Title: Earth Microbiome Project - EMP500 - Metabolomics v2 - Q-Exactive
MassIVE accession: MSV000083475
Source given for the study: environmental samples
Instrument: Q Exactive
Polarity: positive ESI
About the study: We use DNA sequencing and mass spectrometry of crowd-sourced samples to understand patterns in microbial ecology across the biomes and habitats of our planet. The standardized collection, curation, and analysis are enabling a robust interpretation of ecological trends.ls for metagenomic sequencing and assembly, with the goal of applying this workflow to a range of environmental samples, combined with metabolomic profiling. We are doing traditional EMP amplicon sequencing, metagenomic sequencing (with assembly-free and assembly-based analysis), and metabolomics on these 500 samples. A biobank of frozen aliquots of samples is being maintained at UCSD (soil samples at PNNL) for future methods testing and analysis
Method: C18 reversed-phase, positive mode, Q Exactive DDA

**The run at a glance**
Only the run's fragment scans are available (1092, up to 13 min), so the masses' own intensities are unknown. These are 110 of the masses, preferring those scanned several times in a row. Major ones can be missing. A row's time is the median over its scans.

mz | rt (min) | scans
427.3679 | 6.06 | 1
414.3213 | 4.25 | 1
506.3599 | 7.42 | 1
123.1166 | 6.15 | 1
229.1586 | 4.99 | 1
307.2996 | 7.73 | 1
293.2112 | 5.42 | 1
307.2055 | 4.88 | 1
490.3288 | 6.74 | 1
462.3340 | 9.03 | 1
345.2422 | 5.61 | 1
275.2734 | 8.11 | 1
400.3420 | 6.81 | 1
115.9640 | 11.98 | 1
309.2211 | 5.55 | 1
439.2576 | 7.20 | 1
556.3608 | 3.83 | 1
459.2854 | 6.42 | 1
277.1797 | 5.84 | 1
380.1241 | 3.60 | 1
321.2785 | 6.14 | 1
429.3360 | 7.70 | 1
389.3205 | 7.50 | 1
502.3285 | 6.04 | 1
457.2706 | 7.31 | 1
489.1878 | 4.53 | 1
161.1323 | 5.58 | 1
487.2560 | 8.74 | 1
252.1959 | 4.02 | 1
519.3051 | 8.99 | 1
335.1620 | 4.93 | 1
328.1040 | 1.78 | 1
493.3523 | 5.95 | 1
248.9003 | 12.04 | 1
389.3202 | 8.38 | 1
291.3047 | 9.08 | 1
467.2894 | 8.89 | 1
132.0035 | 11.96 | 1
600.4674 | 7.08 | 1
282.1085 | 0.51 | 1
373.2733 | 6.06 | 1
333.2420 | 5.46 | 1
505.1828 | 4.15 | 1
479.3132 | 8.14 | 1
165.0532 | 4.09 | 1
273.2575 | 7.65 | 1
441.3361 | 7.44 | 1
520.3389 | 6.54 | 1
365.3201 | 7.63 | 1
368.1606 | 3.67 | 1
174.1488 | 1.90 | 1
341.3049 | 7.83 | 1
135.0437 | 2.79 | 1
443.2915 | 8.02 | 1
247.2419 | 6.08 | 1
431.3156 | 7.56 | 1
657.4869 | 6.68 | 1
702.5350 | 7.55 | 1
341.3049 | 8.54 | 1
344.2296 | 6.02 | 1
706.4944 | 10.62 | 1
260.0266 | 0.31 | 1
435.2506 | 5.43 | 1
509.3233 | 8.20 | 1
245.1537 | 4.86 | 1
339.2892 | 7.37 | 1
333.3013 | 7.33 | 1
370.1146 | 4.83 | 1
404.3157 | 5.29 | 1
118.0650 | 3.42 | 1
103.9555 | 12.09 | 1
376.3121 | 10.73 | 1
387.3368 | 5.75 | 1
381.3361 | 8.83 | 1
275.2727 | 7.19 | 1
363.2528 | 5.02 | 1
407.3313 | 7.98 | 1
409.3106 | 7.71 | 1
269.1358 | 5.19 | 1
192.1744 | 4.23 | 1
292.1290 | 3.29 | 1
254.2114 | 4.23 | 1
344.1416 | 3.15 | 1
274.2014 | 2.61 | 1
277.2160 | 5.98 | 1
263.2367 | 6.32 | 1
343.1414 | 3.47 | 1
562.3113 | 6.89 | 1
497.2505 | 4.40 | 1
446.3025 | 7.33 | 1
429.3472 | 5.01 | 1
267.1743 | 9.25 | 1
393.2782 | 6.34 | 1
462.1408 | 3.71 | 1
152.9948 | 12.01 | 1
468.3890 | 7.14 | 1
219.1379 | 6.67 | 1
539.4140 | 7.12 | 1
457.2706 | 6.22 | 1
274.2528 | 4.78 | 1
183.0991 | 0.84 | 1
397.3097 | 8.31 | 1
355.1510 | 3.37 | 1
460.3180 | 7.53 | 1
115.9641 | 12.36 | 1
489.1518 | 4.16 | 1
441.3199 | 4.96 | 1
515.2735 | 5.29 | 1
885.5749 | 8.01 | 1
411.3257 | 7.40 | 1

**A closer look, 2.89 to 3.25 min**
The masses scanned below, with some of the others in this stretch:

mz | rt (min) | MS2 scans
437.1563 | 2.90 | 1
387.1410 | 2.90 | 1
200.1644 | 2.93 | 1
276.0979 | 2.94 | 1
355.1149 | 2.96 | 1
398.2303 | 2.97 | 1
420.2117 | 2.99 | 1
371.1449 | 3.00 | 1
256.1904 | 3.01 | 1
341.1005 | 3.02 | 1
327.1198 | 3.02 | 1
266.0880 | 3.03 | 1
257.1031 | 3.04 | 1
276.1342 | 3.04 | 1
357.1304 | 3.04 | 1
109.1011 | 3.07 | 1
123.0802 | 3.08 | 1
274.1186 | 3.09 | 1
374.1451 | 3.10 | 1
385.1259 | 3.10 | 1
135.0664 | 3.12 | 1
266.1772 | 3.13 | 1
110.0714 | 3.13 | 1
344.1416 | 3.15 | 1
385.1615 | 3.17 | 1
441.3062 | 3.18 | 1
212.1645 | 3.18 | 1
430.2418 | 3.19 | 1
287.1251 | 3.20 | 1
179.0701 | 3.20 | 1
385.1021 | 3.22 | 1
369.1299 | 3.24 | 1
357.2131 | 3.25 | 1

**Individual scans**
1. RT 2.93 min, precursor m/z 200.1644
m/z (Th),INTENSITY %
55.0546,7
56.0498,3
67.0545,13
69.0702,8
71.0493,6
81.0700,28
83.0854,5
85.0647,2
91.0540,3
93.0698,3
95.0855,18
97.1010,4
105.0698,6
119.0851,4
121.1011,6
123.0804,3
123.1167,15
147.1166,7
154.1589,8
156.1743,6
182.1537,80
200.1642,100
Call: C11H22NO2+; most likely C11H21NO2 as [M+H]+. No structure assigned. Confidence 0.75.
Chance of each structure: 11-iminoundecanoic acid, N=CCCCCCCCCCC(=O)O as [M+H]+ (25%) | 11-amino-10-hydroxyundecanoic acid, NCC(O)CCCCCCCCC(=O)O as [M+H-H2O]+ (8%) | other (67%)
Fragment ions: 200.1642 C11H22NO2+ (precursor) | 182.1537 C11H20NO+ (H2O lost) | 156.1743 C10H22N+ (CO2 lost) | 154.1589 C10H20N+ (CH2O2 lost) | 147.1166 C11H15+ (2 H2O + NH3 lost) | 123.1167 C9H15+ (C2H7NO2 lost) | 119.0851 C9H11+ | 105.0698 C8H9+ | 97.1010 C7H13+ | 95.0855 C7H11+ | 91.0540 C7H7+ | 83.0854 C6H11+ | 81.0700 C6H9+ | 71.0493 C4H7O+ | 69.0702 C5H9+ | 67.0545 C5H7+ | 55.0546 C4H7+

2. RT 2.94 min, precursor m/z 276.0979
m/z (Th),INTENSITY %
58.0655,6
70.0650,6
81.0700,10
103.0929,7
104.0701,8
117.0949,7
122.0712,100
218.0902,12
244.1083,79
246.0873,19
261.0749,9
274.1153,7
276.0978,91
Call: Formula only (level 4): C13H13N3O4, [M+H]+.
Fragment ions: 276.0978 C13H14N3O4+ (precursor) | 246.0873 C12H12N3O3+ (CH2O lost) | 122.0712 C6H8N3+ | 81.0700 C6H9+ | 70.0650 C4H8N+ | 58.0655 C3H8N+

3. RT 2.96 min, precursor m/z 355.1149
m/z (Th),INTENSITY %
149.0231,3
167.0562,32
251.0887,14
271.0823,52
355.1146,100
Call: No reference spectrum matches. Tentative formulas, best first: C16H15N6O4+ 0.62. The first would be C16H14N6O4 as [M+H]+. If C16H15N6O4+: assigned product ions: 271.0823 C13H11N4O3+, 251.0887 C9H11N6O3+, 167.0562 C6H7N4O2+, 149.0231 C8H5O3+.

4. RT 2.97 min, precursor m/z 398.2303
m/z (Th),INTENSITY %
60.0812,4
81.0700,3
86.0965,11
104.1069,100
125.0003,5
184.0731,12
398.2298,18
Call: Likely the lipid LPC 9:0 (C17H36NO7P, [M+H]+). Confidence 0.73.
Fragment ions: 398.2298 C17H37NO7P+ (precursor) | 184.0731 C5H15NO4P+ | 125.0003 C2H6O4P+ | 104.1069 C5H14NO+ | 86.0965 C5H12N+ | 60.0812 C3H10N+

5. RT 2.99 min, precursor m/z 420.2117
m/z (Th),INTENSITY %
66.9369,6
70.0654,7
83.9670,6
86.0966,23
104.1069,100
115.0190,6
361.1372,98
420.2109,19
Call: Appears at about the same time as scan 4, and the two masses fit one molecule, C17H36NO7P, as [M+H]+ there and [M+Na]+ here. Tentatively the lipid LPC 9:0 (C17H36NO7P, [M+Na]+). Confidence 0.53.
Fragment ions: 420.2109 C17H36NNaO7P+ (precursor) | 104.1069 C5H14NO+ | 86.0966 C5H12N+ | 70.0654 C4H8N+

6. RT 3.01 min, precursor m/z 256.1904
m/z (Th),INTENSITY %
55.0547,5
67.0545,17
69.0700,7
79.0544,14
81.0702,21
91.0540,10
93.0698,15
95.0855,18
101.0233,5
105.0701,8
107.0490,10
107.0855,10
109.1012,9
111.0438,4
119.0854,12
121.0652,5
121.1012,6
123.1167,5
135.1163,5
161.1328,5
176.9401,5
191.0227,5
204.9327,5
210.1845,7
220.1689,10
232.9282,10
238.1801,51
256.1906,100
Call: The ion is C14H26NO3+. Confidence 0.98.
Fragment ions: 256.1906 C14H26NO3+ (precursor) | 238.1801 C14H24NO2+ (H2O lost) | 220.1689 C14H22NO+ (2 H2O lost) | 210.1845 C13H24NO+ (CH2O2 lost) | 161.1328 C12H17+ | 135.1163 C10H15+ | 123.1167 C9H15+ | 121.0652 C8H9O+ | 119.0854 C9H11+ | 111.0438 C6H7O2+ | 109.1012 C8H13+ | 107.0855 C8H11+ | 107.0490 C7H7O+ | 105.0701 C8H9+ | 101.0233 C4H5O3+ | 95.0855 C7H11+ | 93.0698 C7H9+ | 91.0540 C7H7+ | 81.0702 C6H9+ | 79.0544 C6H7+ | 69.0700 C5H9+ | 67.0545 C5H7+ | 55.0547 C4H7+

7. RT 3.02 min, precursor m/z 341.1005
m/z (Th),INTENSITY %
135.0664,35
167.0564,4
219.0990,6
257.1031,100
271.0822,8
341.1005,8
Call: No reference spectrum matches. Tentative formulas, best first: C13H18N4O5P+ 0.12. By mass alone: 135.0664 C6H7N4+.

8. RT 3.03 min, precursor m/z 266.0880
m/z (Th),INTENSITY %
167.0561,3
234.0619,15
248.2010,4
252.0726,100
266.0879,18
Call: C10H12N5O4+; most likely C10H11N5O4 as [M+H]+. No structure assigned. Confidence 0.89.
Chance of each structure for C10H11N5O4 [M+H]+: COC(=O)c1ncn(-c2nc(OC)cc(OC)n2)n1 (31%) | COC(=O)c1nn(-c2nc[nH]c(=O)c2OC)cc1N (5%) | other (64%)
Fragment ions: 266.0879 C10H12N5O4+ (precursor) | 252.0726 C9H10N5O4+ (CH2 lost) | 234.0619 C9H8N5O3+ (CH4O lost)

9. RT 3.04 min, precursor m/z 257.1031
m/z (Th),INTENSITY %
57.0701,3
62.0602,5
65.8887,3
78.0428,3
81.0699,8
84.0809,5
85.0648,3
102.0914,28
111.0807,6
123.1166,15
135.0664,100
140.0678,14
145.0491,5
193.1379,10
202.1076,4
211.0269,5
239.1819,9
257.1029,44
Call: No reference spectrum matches. Tentative formulas, best first: C13H13N4O2+ 0.84. The first would be C13H12N4O2 as [M+H]+. If C13H13N4O2+: assigned product ions: 135.0664 C6H7N4+, 81.0699 C6H9+.

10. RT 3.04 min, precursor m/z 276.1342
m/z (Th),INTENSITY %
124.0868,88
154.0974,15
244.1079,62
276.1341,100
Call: C14H18N3O3+; most likely C14H17N3O3 as [M+H]+. No structure assigned. Confidence 0.94. Likely class: Benzodioxoles.
Fragment ions: 276.1341 C14H18N3O3+ (precursor) | 244.1079 C13H14N3O2+ (CH4O lost) | 154.0974 C7H12N3O+ | 124.0868 C6H10N3+

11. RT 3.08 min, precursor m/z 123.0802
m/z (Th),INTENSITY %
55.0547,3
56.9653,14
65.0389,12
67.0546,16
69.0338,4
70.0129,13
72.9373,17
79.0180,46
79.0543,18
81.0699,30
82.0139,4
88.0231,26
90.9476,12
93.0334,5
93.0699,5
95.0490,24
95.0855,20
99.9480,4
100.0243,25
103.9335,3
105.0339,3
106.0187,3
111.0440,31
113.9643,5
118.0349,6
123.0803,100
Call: The ion is C8H11O+. May be an in-source fragment. Confidence 1.00.
Fragment ions: 123.0803 C8H11O+ (precursor) | 95.0855 C7H11+ (CO lost) | 95.0490 C6H7O+ (C2H4 lost) | 93.0699 C7H9+ (CH2O lost) | 93.0334 C6H5O+ (C2H6 lost) | 81.0699 C6H9+ (C2H2O lost) | 79.0543 C6H7+ (C2H4O lost) | 79.0180 C5H3O+ (C3H8 lost) | 69.0338 C4H5O+ (C4H6 lost) | 67.0546 C5H7+ (C3H4O lost) | 65.0389 C5H5+ (C3H6O lost) | 55.0547 C4H7+ (C4H4O lost)

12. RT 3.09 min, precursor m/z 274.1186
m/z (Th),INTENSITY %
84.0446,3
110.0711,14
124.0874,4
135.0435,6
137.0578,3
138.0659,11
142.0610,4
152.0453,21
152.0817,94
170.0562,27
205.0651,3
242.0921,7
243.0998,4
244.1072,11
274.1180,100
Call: Best ion formula, uncertain: C14H16N3O3+. This ion alone may not settle the call. Confidence 0.72.
Fragment ions: 274.1180 C14H16N3O3+ (precursor) | 244.1072 C13H14N3O2+ (CH2O lost) | 242.0921 C13H12N3O2+ (CH4O lost) | 170.0562 C6H8N3O3+ | 152.0817 C7H10N3O+ | 152.0453 C6H6N3O2+ | 142.0610 C5H8N3O2+ | 138.0659 C6H8N3O+ | 135.0435 C8H7O2+ | 124.0874 C6H10N3+ | 110.0711 C5H8N3+

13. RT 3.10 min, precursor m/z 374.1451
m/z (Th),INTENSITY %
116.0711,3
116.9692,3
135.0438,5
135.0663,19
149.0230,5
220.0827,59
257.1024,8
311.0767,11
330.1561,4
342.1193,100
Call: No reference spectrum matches. Tentative formulas, best first: C17H28NO4S2+ 0.14. Mass differences fit CH4O to 342.1193. By mass alone: 135.0663 C6H7N4+.

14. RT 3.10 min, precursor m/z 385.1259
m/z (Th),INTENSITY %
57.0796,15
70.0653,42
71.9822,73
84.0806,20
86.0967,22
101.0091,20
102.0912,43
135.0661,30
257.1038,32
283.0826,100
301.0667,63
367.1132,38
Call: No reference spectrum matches. Formula: undetermined. By mass alone: 135.0661 C6H7N4+, 102.0912 C5H12NO+, 86.0967 C5H12N+, 84.0806 C5H10N+, 70.0653 C4H8N+. Often a marker: 86.0967 (leucine or isoleucine immonium), 84.0806 (lysine or pipecolate immonium), 70.0653 (proline immonium); isomers are possible.

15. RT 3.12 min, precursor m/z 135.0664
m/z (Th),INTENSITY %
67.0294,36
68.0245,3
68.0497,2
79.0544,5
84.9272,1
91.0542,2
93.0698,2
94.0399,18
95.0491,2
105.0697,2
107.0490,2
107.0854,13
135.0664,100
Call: The ion is C6H7N4+. Confidence 1.00.
Fragment ions: 135.0664 C6H7N4+ (precursor) | 94.0399 C4H4N3+ (C2H3N lost) | 68.0497 C4H6N+ (C2HN3 lost) | 67.0294 C3H3N2+ (C3H4N2 lost)

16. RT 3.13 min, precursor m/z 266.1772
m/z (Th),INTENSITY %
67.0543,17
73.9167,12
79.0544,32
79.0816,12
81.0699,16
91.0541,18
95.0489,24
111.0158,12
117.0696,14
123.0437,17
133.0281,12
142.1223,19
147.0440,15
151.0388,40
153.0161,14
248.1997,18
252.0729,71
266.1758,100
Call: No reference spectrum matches. Formula: undetermined. By mass alone: 79.0544 C6H7+.

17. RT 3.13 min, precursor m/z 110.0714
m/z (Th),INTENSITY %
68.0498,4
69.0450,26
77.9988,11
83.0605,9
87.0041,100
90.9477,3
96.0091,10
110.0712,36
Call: C5H8N3+; most likely C5H7N3 as [M+H]+. No structure assigned. Some main peaks are unassigned, so the spectrum may be mixed.

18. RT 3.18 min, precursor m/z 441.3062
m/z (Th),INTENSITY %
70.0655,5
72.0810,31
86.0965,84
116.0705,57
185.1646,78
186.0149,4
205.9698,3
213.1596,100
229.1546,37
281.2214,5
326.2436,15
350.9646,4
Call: C22H41N4O5+; most likely C22H40N4O5 as [M+H]+. No structure assigned. Confidence 0.97.
Fragment ions: 326.2436 C17H32N3O3+ | 281.2214 C16H29N2O2+ | 229.1546 C11H21N2O3+ | 213.1596 C11H21N2O2+ | 186.0149 C5H4N3O5+ | 185.1646 C10H21N2O+ | 116.0705 C5H10NO2+ | 86.0965 C5H12N+ | 72.0810 C4H10N+ | 70.0655 C4H8N+

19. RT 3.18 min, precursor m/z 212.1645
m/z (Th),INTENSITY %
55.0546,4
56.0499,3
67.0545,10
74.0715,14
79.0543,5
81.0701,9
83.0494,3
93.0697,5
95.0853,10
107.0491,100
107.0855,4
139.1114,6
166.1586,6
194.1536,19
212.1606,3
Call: The ion is C12H22NO2+. Confidence 1.00.
Fragment ions: 194.1536 C12H20NO+ (H2O lost) | 166.1586 C11H20N+ (CH2O2 lost) | 139.1114 C9H15O+ (C3H7NO lost) | 107.0491 C7H7O+ | 95.0853 C7H11+ | 93.0697 C7H9+ | 81.0701 C6H9+ | 79.0543 C6H7+ | 67.0545 C5H7+

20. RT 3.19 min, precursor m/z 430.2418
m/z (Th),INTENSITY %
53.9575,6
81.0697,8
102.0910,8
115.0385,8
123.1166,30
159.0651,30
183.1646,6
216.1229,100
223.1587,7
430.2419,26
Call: Likely COC(=O)CCC(=O)OCCN1C(C)(C)CC(OC(=O)CCC(=O)OC)CC1(C)C (C21H35NO8, [M+H]+). Confidence 0.76. Likely class: Carboxylic acids and derivatives.
Chance of each structure for C21H35NO8 [M+H]+: COC(=O)CCC(=O)OCCN1C(C)(C)CC(OC(=O)CCC(=O)OC)CC1(C)C (76%) | other (24%)
Fragment ions: 430.2419 C21H36NO8+ (precursor) | 216.1229 C10H18NO4+ | 159.0651 C7H11O4+ (*CCOC(=O)CCC(=O)OC) | 123.1166 C9H15+ | 115.0385 C5H7O3+ (*C(=O)CCC(=O)OC) | 102.0910 C5H12NO+ | 81.0697 C6H9+

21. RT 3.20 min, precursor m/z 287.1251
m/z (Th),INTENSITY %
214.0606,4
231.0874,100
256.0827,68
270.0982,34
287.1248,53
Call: Best ion formula, uncertain: C13H15N6O2+. Confidence 0.66.
Fragment ions: 287.1248 C13H15N6O2+ (precursor) | 270.0982 C13H12N5O2+ (NH3 lost) | 256.0827 C12H10N5O2+ (CH5N lost) | 231.0874 C11H11N4O2+ (C2H4N2 lost)

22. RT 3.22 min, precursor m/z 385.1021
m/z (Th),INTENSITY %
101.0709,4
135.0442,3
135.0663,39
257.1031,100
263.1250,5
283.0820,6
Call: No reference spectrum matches. Tentative formulas, best first: C14H18ClN6O5+ 0.08. By mass alone: 135.0663 C6H7N4+.

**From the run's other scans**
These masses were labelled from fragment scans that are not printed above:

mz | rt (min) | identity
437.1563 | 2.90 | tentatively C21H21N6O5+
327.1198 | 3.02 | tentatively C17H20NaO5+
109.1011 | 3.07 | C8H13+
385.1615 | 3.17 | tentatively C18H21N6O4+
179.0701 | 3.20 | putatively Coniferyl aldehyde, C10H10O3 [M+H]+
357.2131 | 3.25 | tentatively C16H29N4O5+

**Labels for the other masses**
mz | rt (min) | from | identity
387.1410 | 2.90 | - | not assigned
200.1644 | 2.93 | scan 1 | probably C11H21NO2 [M+H]+
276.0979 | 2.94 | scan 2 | probably C13H13N3O4 [M+H]+
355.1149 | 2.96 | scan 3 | not assigned
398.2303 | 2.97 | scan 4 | likely LPC 9:0, C17H36NO7P [M+H]+, often an added standard
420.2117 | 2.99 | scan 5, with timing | probably [M+Na]+ of the molecule that gives 398.2303 (likely LPC 9:0), often an added standard
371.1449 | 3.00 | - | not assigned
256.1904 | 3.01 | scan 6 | C14H26NO3+
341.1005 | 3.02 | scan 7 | not assigned
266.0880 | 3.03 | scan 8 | probably C10H11N5O4 [M+H]+
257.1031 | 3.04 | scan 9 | not assigned
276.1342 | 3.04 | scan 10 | probably C14H17N3O3 [M+H]+
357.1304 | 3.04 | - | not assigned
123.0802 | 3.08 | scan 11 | C8H11O+
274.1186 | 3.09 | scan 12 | tentatively C14H16N3O3+
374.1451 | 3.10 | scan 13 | not assigned
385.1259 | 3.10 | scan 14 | not assigned
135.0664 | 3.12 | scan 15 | C6H7N4+
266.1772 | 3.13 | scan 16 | not assigned
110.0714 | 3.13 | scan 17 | probably C5H7N3 [M+H]+ (the spectrum may be mixed)
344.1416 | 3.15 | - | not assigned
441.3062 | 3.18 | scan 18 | probably C22H40N4O5 [M+H]+
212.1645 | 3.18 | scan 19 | C12H22NO2+
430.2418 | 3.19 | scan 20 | likely COC(=O)CCC(=O)OCCN1C(C)(C)CC(OC(=O)CCC(=O)OC)CC1(C)C, C21H35NO8 [M+H]+, usually a lab contaminant
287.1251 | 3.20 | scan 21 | tentatively C13H15N6O2+
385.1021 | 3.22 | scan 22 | not assigned
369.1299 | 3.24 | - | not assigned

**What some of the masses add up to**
- At 2.97 min, 2 masses probably come from one molecule, likely LPC 9:0 (C17H36NO7P), often an added standard: 398.2303 [M+H]+ and 420.2117 [M+Na]+.